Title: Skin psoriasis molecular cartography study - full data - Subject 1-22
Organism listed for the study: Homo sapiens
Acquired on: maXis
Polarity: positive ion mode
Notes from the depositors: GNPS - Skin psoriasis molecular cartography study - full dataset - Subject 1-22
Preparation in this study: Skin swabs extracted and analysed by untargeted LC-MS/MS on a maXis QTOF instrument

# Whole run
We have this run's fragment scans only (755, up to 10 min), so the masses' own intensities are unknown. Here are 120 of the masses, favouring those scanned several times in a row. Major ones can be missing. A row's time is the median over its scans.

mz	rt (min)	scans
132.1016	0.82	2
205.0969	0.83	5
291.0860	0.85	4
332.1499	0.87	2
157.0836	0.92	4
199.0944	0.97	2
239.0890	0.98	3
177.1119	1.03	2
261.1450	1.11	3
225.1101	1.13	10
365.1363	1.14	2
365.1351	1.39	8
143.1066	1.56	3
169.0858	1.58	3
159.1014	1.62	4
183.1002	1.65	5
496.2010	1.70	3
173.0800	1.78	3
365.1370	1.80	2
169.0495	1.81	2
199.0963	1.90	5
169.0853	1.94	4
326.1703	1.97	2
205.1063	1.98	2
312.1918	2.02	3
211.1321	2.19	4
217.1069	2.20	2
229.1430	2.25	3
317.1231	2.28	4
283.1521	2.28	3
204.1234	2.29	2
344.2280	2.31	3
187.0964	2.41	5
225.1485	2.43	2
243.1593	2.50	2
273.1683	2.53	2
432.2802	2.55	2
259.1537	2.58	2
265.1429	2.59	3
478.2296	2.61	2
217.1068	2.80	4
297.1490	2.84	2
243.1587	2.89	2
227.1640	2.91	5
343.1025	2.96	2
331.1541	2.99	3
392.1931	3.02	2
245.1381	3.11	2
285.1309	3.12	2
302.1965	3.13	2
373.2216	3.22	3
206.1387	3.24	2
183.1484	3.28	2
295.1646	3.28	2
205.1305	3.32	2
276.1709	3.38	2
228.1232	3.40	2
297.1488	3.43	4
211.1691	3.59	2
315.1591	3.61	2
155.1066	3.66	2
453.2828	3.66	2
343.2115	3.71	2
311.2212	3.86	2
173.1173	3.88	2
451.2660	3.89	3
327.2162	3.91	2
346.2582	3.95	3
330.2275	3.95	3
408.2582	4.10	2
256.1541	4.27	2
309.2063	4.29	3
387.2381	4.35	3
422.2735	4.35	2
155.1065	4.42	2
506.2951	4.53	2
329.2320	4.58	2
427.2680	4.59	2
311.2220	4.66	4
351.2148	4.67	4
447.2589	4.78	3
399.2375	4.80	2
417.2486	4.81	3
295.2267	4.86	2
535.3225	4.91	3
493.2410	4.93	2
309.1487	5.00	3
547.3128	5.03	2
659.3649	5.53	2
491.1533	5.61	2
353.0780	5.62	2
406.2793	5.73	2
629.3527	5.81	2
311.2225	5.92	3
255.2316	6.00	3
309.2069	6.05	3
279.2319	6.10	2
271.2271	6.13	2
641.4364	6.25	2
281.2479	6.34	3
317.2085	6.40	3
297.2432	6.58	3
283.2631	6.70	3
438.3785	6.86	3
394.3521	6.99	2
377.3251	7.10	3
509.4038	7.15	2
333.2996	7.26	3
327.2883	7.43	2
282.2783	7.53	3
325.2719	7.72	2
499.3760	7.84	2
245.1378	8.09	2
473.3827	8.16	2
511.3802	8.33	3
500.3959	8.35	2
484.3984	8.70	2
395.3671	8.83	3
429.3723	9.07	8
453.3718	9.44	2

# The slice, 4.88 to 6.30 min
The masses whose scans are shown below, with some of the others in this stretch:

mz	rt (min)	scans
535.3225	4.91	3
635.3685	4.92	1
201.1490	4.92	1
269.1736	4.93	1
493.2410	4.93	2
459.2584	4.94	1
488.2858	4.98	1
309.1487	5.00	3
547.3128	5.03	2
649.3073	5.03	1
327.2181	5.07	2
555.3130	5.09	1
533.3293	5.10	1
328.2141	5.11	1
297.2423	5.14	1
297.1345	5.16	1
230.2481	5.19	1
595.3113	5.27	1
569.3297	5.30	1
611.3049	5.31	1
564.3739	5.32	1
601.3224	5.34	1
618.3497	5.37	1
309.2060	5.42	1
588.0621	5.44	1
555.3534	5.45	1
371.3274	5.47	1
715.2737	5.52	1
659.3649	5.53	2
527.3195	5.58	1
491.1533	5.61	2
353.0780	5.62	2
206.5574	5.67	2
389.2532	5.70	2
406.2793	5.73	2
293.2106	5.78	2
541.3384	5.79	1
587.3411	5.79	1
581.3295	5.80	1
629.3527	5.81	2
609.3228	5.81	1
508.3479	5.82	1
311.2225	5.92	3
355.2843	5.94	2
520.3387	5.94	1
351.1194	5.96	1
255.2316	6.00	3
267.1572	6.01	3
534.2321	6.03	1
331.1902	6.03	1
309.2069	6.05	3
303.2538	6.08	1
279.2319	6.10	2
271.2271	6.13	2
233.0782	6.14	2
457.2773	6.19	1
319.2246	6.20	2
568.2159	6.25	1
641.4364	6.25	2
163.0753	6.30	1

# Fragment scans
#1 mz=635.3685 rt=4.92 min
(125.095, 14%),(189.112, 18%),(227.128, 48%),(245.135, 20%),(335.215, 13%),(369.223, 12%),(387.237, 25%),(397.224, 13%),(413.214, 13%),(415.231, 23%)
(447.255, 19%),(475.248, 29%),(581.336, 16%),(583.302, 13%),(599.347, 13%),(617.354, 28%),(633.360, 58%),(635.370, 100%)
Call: Losses from the precursor: H2O to 617.354, 2 H2O to 599.347, 3 H2O to 581.336. No confident formula. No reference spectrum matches.

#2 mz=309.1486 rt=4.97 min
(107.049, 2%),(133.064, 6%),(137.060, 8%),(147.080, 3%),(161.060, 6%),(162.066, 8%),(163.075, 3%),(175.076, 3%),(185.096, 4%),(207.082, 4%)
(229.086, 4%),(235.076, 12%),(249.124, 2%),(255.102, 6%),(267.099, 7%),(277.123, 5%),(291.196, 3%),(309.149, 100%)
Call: The ion is C20H21O3+.
Peaks:
309.149 C20H21O3+ precursor
277.123 C19H17O2+ (loss of CH4O)
267.099 C17H15O3+ (loss of C3H6)
255.102 C16H15O3+ (loss of C4H6)
235.076 C16H11O2+ (loss of C4H10O)
229.086 C14H13O3+ (loss of C6H8)
185.096 C13H13O+
175.076 C11H11O2+
163.075 C10H11O2+
162.066 C10H10O2+•
161.060 C10H9O2+
147.080 C10H11O+
137.060 C8H9O2+
133.064 C9H9O+
107.049 C7H7O+

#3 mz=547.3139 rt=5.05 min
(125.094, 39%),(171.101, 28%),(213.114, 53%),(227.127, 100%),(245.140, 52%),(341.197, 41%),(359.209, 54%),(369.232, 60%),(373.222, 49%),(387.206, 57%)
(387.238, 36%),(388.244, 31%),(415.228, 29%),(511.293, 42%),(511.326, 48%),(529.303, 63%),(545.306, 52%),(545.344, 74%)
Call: Losses from the precursor: H2O to 529.303, 2 H2O to 511.293. No confident formula. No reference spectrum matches.

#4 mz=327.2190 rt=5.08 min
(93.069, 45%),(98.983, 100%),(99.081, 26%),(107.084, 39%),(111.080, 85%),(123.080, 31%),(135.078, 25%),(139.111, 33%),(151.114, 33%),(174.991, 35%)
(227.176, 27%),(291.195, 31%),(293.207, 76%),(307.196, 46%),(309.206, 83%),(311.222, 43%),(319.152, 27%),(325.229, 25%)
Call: Tentative composition C18H31O5+. A better scan would help confirm this. Much of the strong signal is not assigned to this ion.

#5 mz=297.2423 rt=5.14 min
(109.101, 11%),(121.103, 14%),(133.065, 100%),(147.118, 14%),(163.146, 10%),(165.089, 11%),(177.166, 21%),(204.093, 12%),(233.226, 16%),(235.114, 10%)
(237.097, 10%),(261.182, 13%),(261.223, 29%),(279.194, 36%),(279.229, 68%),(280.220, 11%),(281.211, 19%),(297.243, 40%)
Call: The ion is C18H33O3+.

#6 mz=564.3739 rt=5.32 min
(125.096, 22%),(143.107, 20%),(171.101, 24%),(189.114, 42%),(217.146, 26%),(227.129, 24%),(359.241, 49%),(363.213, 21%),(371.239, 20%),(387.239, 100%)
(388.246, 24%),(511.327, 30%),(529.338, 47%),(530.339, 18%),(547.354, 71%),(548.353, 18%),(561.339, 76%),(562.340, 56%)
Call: The ion is C28H54NO10+.
Peaks:
529.338 C28H49O9+ (loss of H2O + NH3)
511.327 C28H47O8+ (loss of 2 H2O + NH3)
387.239 C20H35O7+
359.241 C19H35O6+
227.129 C12H19O4+
217.146 C14H19NO+•
189.114 C12H15NO+•
171.101 C9H15O3+
143.107 C8H15O2+
125.096 C8H13O+

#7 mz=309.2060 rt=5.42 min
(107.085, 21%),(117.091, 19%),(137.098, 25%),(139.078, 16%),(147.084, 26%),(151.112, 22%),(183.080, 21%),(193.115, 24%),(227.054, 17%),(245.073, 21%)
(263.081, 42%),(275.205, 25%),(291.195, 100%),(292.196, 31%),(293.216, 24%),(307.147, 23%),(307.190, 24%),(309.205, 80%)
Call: The ion is C18H29O4+. Much of the strong signal is not assigned to this ion.

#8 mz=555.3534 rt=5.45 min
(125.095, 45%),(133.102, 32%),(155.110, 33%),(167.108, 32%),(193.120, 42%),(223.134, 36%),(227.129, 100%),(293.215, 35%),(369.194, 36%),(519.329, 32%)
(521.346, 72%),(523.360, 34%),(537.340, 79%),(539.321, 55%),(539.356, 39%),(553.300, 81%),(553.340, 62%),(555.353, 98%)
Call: Losses from the precursor: H2O to 537.340. By mass alone: 133.102 C10H13+. No confident formula. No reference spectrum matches.

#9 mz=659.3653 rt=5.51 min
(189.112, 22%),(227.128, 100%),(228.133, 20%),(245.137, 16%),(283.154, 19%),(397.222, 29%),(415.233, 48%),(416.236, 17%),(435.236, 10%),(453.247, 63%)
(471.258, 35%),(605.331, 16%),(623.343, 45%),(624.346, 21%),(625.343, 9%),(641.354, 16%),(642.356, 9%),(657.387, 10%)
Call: Likely formula C33H54O13 ([M+H]+, ion C33H55O13+).
Peaks:
641.354 C33H53O12+ (loss of H2O)
623.343 C33H51O11+ (loss of 2 H2O)
605.331 C33H49O10+ (loss of 3 H2O)
471.258 C24H39O9+
453.247 C24H37O8+
435.236 C24H35O7+
415.233 C21H35O8+
397.222 C21H33O7+
283.154 C15H23O5+
245.137 C12H21O5+
227.128 C12H19O4+
189.112 C9H17O4+

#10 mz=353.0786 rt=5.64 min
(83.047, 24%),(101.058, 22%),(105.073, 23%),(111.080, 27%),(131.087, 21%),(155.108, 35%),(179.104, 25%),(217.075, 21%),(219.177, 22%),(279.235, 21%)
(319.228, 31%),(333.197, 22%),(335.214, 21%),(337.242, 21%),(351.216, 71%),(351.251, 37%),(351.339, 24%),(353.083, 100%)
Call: By mass alone: 155.108 C9H15O2+. No confident formula. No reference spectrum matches.

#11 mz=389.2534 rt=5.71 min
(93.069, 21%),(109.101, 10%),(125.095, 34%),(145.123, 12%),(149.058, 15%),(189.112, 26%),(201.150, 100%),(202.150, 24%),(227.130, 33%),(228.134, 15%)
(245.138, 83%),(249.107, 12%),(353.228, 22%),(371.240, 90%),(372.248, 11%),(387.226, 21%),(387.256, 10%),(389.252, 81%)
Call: Tentative composition C20H37O7+.
Peaks:
389.252 C20H37O7+ precursor
371.240 C20H35O6+ (loss of H2O)
245.138 C12H21O5+
201.150 C11H21O3+
189.112 C9H17O4+
145.123 C8H17O2+
125.095 C8H13O+
109.101 C8H13+
93.069 C7H9+

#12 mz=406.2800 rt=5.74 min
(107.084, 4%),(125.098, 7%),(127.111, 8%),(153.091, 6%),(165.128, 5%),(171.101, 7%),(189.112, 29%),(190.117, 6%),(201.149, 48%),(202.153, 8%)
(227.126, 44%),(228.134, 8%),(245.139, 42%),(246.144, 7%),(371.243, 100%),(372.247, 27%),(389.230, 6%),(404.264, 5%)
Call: Tentative composition C20H40NO7+.
Peaks:
371.243 C20H35O6+ (loss of H2O + NH3)
245.139 C12H21O5+
201.149 C11H21O3+
189.112 C9H17O4+
171.101 C9H15O3+
165.128 C11H17O+
153.091 C9H13O2+
127.111 C8H15O+

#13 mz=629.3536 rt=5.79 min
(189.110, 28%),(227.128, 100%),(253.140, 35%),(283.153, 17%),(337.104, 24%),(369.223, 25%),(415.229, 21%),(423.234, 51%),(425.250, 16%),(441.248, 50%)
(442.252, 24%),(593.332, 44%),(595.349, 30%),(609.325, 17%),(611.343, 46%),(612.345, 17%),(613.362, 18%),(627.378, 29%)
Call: Losses from the precursor: H2O to 611.343, 2 H2O to 593.332. Candidate ion formulas, none certain: C33H49N4O8+, score 0.22. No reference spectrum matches.

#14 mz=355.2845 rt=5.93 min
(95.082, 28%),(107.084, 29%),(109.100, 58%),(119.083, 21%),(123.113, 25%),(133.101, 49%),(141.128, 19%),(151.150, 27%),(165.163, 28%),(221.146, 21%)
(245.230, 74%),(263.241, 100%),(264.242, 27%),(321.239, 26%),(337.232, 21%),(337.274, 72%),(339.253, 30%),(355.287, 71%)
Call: The ion is C21H39O4+. Much of the strong signal is not assigned to this ion.

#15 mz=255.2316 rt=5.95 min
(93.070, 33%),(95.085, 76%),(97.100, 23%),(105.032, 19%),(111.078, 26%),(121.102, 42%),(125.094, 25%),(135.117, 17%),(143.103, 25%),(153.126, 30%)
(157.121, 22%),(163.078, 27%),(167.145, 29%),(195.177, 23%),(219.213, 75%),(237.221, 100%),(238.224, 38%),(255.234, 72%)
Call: Losses from the precursor: H2O to 237.221. By mass alone: 97.100 C7H13+, 95.085 C7H11+. No confident formula. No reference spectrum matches.

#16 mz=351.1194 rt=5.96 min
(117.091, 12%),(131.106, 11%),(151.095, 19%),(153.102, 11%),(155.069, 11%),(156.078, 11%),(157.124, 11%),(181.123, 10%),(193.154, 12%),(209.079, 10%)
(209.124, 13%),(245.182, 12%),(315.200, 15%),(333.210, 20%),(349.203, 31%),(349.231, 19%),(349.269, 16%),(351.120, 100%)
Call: By mass alone: 117.091 C6H13O2+. No confident formula. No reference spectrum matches.

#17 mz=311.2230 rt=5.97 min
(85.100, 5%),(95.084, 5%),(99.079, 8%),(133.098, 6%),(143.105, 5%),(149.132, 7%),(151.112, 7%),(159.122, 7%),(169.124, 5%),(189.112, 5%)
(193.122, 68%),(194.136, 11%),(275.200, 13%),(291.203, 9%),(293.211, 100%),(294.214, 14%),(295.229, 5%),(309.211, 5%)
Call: Likely formula C18H30O4 ([M+H]+, ion C18H31O4+).
Peaks:
293.211 C18H29O3+ (loss of H2O)
275.200 C18H27O2+ (loss of 2 H2O)
193.122 C12H17O2+
189.112 C9H17O4+
151.112 C10H15O+
149.132 C11H17+
85.100 C6H13+

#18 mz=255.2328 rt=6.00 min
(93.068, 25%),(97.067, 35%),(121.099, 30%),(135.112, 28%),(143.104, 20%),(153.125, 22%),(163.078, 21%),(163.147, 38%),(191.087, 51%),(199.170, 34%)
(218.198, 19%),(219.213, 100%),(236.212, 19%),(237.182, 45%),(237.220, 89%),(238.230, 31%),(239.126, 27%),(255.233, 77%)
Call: Tentative composition C16H31O2+. Much of the strong signal is not assigned to this ion.

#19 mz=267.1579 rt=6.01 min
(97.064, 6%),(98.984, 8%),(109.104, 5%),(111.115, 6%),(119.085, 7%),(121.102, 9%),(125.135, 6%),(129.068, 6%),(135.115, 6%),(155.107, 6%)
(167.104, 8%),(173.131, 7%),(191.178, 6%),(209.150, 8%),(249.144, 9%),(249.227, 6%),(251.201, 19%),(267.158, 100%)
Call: Tentative composition C15H23O4+. A better scan would help confirm this.

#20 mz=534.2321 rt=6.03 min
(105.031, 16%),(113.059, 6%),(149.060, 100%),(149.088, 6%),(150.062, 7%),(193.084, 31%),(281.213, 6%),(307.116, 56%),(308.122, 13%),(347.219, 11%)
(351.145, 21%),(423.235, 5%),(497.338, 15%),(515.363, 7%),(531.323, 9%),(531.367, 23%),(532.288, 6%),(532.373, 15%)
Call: Likely formula C27H32O10 ([M+NH4]+, ion C27H36NO10+). Likely class: Benzene and substituted derivatives.
Peaks:
351.145 C18H23O7+
347.219 C21H31O4+
307.116 C16H19O6+
281.213 C17H29O3+
193.084 C11H13O3+
149.060 C9H9O2+
113.059 C6H9O2+
Possible structures for C27H32O10 [M+NH4]+ (probability):
O=C(CCCC(=O)OCCOCCOC(=O)c1ccccc1)OCCOCCOC(=O)c1ccccc1 (in silico): 0.20
not listed: 0.80

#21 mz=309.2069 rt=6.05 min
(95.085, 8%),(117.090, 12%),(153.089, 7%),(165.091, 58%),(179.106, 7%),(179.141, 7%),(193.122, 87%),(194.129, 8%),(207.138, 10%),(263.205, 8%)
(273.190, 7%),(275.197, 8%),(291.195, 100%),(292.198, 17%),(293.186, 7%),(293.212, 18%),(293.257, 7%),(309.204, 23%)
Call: A weak lead: FA 18:4;O2, C18H28O4, [M+H]+.
Peaks:
309.204 C18H29O4+ precursor
291.195 C18H27O3+ (loss of H2O)
207.138 C13H19O2+
193.122 C12H17O2+
179.106 C11H15O2+
165.091 C10H13O2+
117.090 C6H13O2+
95.085 C7H11+

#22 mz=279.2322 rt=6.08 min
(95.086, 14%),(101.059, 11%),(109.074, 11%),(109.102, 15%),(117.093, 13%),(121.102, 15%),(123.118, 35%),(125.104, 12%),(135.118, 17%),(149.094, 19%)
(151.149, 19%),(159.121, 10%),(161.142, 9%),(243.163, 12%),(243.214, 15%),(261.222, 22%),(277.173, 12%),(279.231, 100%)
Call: The ion is C18H31O2+.

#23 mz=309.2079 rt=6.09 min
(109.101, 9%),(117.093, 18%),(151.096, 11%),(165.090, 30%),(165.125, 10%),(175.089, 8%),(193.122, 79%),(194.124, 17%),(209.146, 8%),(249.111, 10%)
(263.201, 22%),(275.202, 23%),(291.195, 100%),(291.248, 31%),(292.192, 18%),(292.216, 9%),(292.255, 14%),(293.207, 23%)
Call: Likely formula C18H28O4 ([M+H]+, ion C18H29O4+). A better scan would help confirm this.
Peaks:
291.195 C18H27O3+ (loss of H2O)
263.201 C17H27O2+ (loss of CH2O2)
193.122 C12H17O2+
165.090 C10H13O2+
151.096 C6H15O4+
109.101 C8H13+

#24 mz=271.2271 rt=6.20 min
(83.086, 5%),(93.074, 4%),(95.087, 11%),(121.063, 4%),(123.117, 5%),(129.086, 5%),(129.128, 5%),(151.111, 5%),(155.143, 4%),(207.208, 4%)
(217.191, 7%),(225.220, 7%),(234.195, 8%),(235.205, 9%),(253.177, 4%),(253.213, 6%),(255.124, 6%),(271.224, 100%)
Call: The ion is C16H31O3+.

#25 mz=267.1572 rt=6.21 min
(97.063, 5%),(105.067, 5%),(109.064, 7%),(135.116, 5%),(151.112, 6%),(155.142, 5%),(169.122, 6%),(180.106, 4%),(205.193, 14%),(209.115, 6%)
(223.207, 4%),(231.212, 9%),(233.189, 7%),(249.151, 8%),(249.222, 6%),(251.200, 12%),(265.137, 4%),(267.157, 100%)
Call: Tentative composition C15H23O4+. The call may need more than this one scan.

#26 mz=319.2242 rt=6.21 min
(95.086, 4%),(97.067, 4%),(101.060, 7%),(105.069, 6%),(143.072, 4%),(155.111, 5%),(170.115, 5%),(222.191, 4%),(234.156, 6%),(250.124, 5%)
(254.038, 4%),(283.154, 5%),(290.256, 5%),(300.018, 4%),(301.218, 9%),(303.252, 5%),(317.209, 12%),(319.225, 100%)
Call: Tentative composition C20H31O3+. A better scan would help confirm this.

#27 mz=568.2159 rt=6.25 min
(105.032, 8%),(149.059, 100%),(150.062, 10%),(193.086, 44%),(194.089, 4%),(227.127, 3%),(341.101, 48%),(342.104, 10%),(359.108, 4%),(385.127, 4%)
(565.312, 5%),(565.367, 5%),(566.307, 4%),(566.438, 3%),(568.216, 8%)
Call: Likely formula C30H30O10 ([M+NH4]+, ion C30H34NO10+). Likely class: Benzene and substituted derivatives.
Peaks:
568.216 C30H34NO10+ precursor
341.101 C19H17O6+
193.086 C11H13O3+
149.059 C9H9O2+
105.032 C7H5O+
Possible structures for C30H30O10 [M+NH4]+ (probability):
O=C(OCCOCCOC(=O)c1ccccc1C(=O)OCCOCCOC(=O)c1ccccc1)c1ccccc1 (in silico): 0.15
O=C(OCCOCCOC(=O)c1ccc(C(=O)OCCOCCOC(=O)c2ccccc2)cc1)c1ccccc1 (in silico): 0.06
not listed: 0.79

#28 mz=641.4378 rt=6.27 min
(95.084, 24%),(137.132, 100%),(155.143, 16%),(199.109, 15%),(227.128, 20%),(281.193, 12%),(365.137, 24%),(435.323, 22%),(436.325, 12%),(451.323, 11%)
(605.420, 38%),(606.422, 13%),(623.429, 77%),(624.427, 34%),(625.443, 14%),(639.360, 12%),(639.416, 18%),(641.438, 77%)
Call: Losses from the precursor: H2O to 623.429. By mass alone: 137.132 C10H17+. No confident formula. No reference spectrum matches.

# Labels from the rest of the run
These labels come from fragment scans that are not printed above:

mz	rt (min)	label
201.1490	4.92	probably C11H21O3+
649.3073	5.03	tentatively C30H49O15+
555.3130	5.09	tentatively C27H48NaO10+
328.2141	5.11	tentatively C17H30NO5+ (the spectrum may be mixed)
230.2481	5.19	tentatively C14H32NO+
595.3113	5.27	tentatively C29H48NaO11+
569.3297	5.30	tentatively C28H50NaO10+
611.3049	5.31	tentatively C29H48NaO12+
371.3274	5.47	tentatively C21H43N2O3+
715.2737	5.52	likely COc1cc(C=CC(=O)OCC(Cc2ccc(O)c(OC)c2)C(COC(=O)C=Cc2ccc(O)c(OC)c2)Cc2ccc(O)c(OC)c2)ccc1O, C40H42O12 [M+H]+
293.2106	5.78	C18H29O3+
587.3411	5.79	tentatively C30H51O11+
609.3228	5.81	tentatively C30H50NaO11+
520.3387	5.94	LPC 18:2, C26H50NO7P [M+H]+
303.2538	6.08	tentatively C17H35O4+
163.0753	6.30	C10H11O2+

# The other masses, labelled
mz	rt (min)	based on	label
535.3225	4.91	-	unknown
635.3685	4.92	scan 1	unknown
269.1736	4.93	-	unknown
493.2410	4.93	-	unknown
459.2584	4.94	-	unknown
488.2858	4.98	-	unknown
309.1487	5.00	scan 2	C20H21O3+
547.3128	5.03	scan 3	unknown
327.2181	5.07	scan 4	tentatively C18H31O5+ (the spectrum may be mixed)
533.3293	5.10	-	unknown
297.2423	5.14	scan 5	probably C18H33O3+
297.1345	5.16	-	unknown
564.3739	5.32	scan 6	C28H54NO10+
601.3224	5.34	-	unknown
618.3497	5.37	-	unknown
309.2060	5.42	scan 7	probably C18H29O4+ (the spectrum may be mixed)
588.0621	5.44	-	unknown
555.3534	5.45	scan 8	unknown
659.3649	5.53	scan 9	probably C33H54O13 [M+H]+
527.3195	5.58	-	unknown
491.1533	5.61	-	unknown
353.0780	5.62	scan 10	unknown
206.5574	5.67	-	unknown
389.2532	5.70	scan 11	tentatively C20H37O7+
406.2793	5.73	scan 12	tentatively C20H40NO7+
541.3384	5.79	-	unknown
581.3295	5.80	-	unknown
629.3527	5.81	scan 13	unknown
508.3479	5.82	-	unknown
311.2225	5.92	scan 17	probably C18H30O4 [M+H]+
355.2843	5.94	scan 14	probably C21H39O4+ (the spectrum may be mixed)
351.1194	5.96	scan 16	unknown
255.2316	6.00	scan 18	tentatively C16H31O2+ (the spectrum may be mixed)
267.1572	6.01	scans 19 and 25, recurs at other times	tentatively C15H23O4+ (perhaps background, or a peak's tail)
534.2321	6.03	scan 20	probably C27H32O10 [M+NH4]+
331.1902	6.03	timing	probably [M+Na]+ of the molecule that gives 309.2069 (tentatively FA 18:4;O2)
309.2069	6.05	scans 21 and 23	tentatively FA 18:4;O2, C18H28O4 [M+H]+
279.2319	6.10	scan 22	probably C18H31O2+
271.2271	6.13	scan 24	probably C16H31O3+
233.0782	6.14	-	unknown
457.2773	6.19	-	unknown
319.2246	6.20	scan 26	tentatively C20H31O3+
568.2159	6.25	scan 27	probably C30H30O10 [M+NH4]+
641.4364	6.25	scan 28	unknown

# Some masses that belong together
- At 6.05 min, 2 masses probably come from one molecule, tentatively FA 18:4;O2 (C18H28O4): 309.2069 [M+H]+ and 331.1902 [M+Na]+.